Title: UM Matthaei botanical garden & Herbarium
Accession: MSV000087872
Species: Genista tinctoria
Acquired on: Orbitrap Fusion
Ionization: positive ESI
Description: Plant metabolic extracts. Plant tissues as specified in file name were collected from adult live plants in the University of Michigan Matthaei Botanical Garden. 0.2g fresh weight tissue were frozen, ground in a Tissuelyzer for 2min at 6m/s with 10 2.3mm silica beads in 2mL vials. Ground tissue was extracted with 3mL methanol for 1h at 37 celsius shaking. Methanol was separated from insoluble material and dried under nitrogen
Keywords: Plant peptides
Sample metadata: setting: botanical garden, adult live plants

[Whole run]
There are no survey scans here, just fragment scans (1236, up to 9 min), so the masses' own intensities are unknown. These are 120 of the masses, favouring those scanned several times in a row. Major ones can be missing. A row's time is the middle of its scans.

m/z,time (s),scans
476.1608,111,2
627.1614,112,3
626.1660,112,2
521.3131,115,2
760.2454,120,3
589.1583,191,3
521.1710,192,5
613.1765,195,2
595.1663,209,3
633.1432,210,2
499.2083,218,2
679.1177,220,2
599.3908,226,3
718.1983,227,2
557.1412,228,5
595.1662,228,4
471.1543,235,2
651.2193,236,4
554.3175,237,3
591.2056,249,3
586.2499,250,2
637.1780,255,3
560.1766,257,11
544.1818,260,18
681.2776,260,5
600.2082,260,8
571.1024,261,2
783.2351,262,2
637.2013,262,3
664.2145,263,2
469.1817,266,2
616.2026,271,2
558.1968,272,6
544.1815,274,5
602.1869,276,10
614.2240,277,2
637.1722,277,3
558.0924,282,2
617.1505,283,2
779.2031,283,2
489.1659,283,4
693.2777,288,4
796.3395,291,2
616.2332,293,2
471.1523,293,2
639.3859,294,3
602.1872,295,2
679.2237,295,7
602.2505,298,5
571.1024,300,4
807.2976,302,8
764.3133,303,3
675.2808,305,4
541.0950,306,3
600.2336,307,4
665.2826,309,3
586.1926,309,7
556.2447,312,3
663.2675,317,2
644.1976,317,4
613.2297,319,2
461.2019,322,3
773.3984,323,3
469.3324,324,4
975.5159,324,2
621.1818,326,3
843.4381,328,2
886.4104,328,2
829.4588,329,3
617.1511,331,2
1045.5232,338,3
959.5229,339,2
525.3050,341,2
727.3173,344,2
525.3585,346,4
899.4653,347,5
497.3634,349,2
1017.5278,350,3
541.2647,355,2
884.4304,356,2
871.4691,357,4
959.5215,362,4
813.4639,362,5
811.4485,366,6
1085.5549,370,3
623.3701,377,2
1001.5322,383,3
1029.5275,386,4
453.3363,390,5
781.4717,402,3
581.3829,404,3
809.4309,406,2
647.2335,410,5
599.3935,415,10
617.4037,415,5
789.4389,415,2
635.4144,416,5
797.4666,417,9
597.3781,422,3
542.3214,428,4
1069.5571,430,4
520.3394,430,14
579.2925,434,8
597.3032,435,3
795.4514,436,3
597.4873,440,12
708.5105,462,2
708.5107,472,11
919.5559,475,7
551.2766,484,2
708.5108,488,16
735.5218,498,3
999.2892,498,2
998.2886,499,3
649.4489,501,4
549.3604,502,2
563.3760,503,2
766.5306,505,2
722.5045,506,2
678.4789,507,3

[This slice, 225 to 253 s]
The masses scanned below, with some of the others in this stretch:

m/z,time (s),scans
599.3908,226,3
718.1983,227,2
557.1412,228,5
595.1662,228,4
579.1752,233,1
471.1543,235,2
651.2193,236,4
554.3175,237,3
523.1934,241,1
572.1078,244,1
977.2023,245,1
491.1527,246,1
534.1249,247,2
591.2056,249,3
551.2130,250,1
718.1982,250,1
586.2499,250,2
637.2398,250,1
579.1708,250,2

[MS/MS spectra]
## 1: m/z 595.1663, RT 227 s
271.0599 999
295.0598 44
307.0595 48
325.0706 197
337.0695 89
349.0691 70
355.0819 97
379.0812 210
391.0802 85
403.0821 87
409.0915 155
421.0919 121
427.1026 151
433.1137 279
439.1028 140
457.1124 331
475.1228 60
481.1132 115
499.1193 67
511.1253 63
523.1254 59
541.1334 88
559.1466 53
Ion formula C27H31O15+; adduct and structure open.
Assigned peaks:
271.0599 = C15H11O5+
295.0598 = C17H11O5+
307.0595 = C18H11O5+
325.0706 = C18H13O6+
337.0695 = C19H13O6+
355.0819 = C19H15O7+
427.1026 = C22H19O9+
433.1137 = C21H21O10+
457.1124 = C23H21O10+
475.1228 = C23H23O11+
481.1132 = C25H21O10+
511.1253 = C26H23O11+
523.1254 = C27H23O11+
541.1334 = C27H25O12+
559.1466 = C27H27O13+

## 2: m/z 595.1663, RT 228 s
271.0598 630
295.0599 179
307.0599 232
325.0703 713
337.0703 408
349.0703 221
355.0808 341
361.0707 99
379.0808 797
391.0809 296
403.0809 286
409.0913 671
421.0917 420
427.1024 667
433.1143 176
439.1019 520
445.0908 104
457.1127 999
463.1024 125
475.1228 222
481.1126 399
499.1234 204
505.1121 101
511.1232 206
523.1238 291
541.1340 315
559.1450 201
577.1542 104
Level 2: Vicenin 2 | C27H30O15 | [M+H]+ | O=c1cc(-c2ccc(O)cc2)oc2c(C3OC(CO)C(O)C(O)C3O)c(O)c(C3OC(CO)C(O)C(O)C3O)c(O)c12. Compound class: Phenylpropanoids and polyketides > Flavonoids.
Assigned peaks:
295.0599 = C17H11O5+
307.0599 = C18H11O5+
325.0703 = C18H13O6+
337.0703 = C19H13O6+
355.0808 = C19H15O7+
427.1024 = C22H19O9+
445.0908 = C25H17O8+
457.1127 = C23H21O10+
463.1024 = C25H19O9+
481.1126 = C25H21O10+
499.1234 = C25H23O11+
505.1121 = C27H21O10+
511.1232 = C26H23O11+
523.1238 = C27H23O11+
541.1340 = C27H25O12+
559.1450 = C27H27O13+

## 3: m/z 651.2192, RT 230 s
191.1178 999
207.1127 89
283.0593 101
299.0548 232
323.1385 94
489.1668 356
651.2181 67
Candidate ion formulas, none certain: C33H35N2O12+ 0.12. Neutral losses: C6H10O5 to 489.1668.

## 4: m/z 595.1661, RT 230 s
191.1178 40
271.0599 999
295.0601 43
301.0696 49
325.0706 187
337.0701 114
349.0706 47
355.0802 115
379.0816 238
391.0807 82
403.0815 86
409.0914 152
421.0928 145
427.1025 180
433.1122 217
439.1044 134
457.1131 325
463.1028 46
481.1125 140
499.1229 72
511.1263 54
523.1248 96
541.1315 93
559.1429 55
Ion formula C27H31O15+; adduct and structure open.
Assigned peaks:
271.0599 = C15H11O5+
295.0601 = C17H11O5+
301.0696 = C16H13O6+
325.0706 = C18H13O6+
337.0701 = C19H13O6+
355.0802 = C19H15O7+
427.1025 = C22H19O9+
433.1122 = C21H21O10+
457.1131 = C23H21O10+
463.1028 = C25H19O9+
481.1125 = C25H21O10+
499.1229 = C25H23O11+
511.1263 = C26H23O11+
523.1248 = C27H23O11+
559.1429 = C27H27O13+

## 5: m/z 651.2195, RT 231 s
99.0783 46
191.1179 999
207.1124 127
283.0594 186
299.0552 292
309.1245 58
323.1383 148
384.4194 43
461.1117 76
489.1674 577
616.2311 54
Candidate ion formulas, none certain: C33H35N2O12+ 0.09. Neutral losses: C6H10O5 to 489.1674.

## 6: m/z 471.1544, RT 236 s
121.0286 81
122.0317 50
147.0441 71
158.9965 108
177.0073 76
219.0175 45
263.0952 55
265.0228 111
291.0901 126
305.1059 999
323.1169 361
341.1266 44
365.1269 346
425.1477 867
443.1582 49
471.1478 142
Likely iron adduct ion: FeC18H31N4O7+.

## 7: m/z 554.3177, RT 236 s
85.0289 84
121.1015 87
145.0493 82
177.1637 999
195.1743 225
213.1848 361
C25H48NO12+; most likely C25H44O12 as [M+NH4]+. No structure assigned.
Assigned peaks:
85.0289 = C4H5O2+
121.1015 = C9H13+
145.0493 = C6H9O4+
177.1637 = C13H21+
195.1743 = C13H23O+
213.1848 = C13H25O2+

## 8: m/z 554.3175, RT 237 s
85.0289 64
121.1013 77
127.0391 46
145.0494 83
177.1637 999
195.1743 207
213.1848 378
C25H48NO12+; most likely C25H44O12 as [M+NH4]+. No structure assigned.
Assigned peaks:
85.0289 = C4H5O2+
121.1013 = C9H13+
127.0391 = C6H7O3+
145.0494 = C6H9O4+
177.1637 = C13H21+
195.1743 = C13H23O+
213.1848 = C13H25O2+

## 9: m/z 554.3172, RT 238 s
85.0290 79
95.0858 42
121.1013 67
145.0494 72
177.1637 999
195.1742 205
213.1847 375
C25H48NO12+; most likely C25H44O12 as [M+NH4]+. No structure assigned.
Assigned peaks:
85.0290 = C4H5O2+
95.0858 = C7H11+
121.1013 = C9H13+
145.0494 = C6H9O4+
177.1637 = C13H21+
195.1742 = C13H23O+
213.1847 = C13H25O2+

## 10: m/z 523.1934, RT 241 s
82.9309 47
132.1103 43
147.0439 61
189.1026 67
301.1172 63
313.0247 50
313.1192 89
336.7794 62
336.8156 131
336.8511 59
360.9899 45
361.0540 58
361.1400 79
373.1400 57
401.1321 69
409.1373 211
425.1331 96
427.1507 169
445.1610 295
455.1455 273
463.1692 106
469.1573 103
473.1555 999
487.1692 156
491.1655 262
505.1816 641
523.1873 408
Candidate ion formulas, none certain: C24H31N2O11+ 0.36. Neutral losses: H2O to 505.1816.

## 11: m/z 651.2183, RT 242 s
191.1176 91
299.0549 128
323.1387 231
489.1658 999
Candidate ion formulas, none certain: C33H35N2O12+ 0.14. Neutral losses: C6H10O5 to 489.1658.

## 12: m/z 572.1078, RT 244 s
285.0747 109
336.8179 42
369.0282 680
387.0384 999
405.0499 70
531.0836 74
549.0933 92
Candidate ion formulas, none certain: C17H27NNaO19+ 0.14. Neutral losses: C8H13NO5 to 369.0282.

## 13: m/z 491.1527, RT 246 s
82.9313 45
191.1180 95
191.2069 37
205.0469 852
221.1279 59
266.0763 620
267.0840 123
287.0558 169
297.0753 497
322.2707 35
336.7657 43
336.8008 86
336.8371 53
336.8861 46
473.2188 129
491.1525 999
C22H28NaO11+; most likely C22H28O11 as [M+Na]+. No structure assigned. A better scan would help confirm this.
Possible structures for C22H28O11 [M+Na]+ (probability):
0.17 COc1cc(C(=O)C(CO)Oc2c(OC)cc(C(O)C(O)CO)cc2OC)cc(OC)c1O (in silico)
0.83 other
Assigned peaks:
205.0469 = C9H10NaO4+
266.0763 = C11H15NaO6+•
267.0840 = C11H16NaO6+
287.0558 = C15H11O6+
491.1525 = precursor

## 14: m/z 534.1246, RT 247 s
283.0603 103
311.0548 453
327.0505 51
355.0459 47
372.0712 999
Formula only (level 4): ion C24H24NO13+; adduct uncertain.
Assigned peaks:
283.0603 = C16H11O5+
311.0548 = C17H11O6+
327.0505 = C17H11O7+
355.0459 = C18H11O8+
372.0712 = C18H14NO8+

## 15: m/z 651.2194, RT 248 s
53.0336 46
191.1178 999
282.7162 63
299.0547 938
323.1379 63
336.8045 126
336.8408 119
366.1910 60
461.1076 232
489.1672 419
Candidate ion formulas, none certain: C33H35N2O12+ 0.13. Neutral losses: C6H10O5 to 489.1672.

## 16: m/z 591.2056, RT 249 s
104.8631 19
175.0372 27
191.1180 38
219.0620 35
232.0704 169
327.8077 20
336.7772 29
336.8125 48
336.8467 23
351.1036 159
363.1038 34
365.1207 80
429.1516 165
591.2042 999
Tentatively Citrusin B, COc1cc(C(O)C(CO)Oc2c(OC)cc(C=CCO)cc2OC)ccc1OC1OC(CO)C(O)C(O)C1O or a related isomer (C27H36O13, [M+Na]+). Class: Lignan glycosides.
Assigned peaks:
175.0372 = C8H8NaO3+
219.0620 = C10H12NaO4+
232.0704 = C11H13NaO4+•
351.1036 = C15H20NaO8+
363.1038 = C16H20NaO8+
365.1207 = C16H22NaO8+
429.1516 = C21H26NaO8+
591.2042 = precursor

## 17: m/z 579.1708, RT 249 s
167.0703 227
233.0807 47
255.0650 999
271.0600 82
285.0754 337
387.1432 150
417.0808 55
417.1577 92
C27H31O14+; most likely C27H30O14 as [M+H]+. No structure assigned.
Assigned peaks:
167.0703 = C9H11O3+
233.0807 = C13H13O4+
255.0650 = C15H11O4+
271.0600 = C15H11O5+
285.0754 = C16H13O5+
387.1432 = C21H23O7+
417.0808 = C20H17O10+

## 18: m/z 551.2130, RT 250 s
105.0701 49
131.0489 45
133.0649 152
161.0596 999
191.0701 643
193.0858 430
Level 3: related to the [M+H-H2O]+ ion of a known compound, COc1ccc(C(OC2OC(CO)C(O)C(O)C2O)C(CO)Oc2ccc(C=CCO)cc2OC)cc1O, with +CH2O (+30.0106 Da). That gives C27H35O12+. Treat the relationship as a lead only.
Assigned peaks:
105.0701 = C8H9+
131.0489 = C9H7O+
133.0649 = C9H9O+
161.0596 = C10H9O2+
191.0701 = C11H11O3+
193.0858 = C11H13O3+

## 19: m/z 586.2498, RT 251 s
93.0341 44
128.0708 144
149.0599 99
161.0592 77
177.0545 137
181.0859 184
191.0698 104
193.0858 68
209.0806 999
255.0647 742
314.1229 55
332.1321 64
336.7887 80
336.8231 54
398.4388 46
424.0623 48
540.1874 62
Appears at about the same time as scan 16, and together they fit one molecule, C27H36O13, as [M+Na]+ there and [M+NH4]+ here. So this ion is probably C27H40NO13+.
Possible structures for C27H36O13 [M+NH4]+ (probability):
0.16 Citrusin B, COc1cc(C(O)C(CO)Oc2c(OC)cc(C=CCO)cc2OC)ccc1OC1OC(CO)C(O)C(O)C1O
0.13 COc1cc(C(O)C(COC2OC(CO)C(O)C(O)C2O)Oc2c(OC)cc(CC=CO)cc2OC)ccc1O
0.05 Guaiacylglycerol beta-sinapyl ether 7-O-glucoside, COc1cc(C(OC2OC(CO)C(O)C(O)C2O)C(CO)Oc2c(OC)cc(C=CCO)cc2OC)ccc1O
0.05 COc1cc(C(OC2OC(CO)C(O)C(O)C2O)C(CO)Oc2c(OC)cc(CC=CO)cc2OC)ccc1O
0.61 other
Assigned peaks:
93.0341 = C6H5O+
149.0599 = C9H9O2+
161.0592 = C10H9O2+
177.0545 = C10H9O3+
181.0859 = C10H13O3+
191.0698 = C11H11O3+
193.0858 = C11H13O3+
209.0806 = C11H13O4+
255.0647 = C15H11O4+
314.1229 = C14H20NO7+

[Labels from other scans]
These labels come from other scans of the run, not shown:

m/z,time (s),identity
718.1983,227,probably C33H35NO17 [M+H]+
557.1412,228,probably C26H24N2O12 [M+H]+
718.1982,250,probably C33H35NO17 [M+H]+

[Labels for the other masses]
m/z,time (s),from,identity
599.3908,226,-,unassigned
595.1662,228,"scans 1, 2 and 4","putatively Vicenin 2, C27H30O15 [M+H]+"
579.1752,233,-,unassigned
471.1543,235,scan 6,probably an iron adduct ion
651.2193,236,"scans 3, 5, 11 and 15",unassigned
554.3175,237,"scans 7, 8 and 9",probably C25H44O12 [M+NH4]+
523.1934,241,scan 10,unassigned
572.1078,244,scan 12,unassigned
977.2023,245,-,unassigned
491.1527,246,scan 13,probably C22H28O11 [M+Na]+
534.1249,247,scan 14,C24H24NO13+
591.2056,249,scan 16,"tentatively Citrusin B or an isomer, C27H36O13 [M+Na]+"
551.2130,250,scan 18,C27H35O12+
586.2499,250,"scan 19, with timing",probably [M+NH4]+ of the molecule that gives 591.2056 (tentatively Citrusin B or an isomer)
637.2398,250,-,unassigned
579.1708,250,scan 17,probably C27H30O14 [M+H]+

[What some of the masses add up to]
- At 249 s, 2 masses probably come from one molecule, tentatively Citrusin B or an isomer (C27H36O13): 591.2056 [M+Na]+ and 586.2499 [M+NH4]+.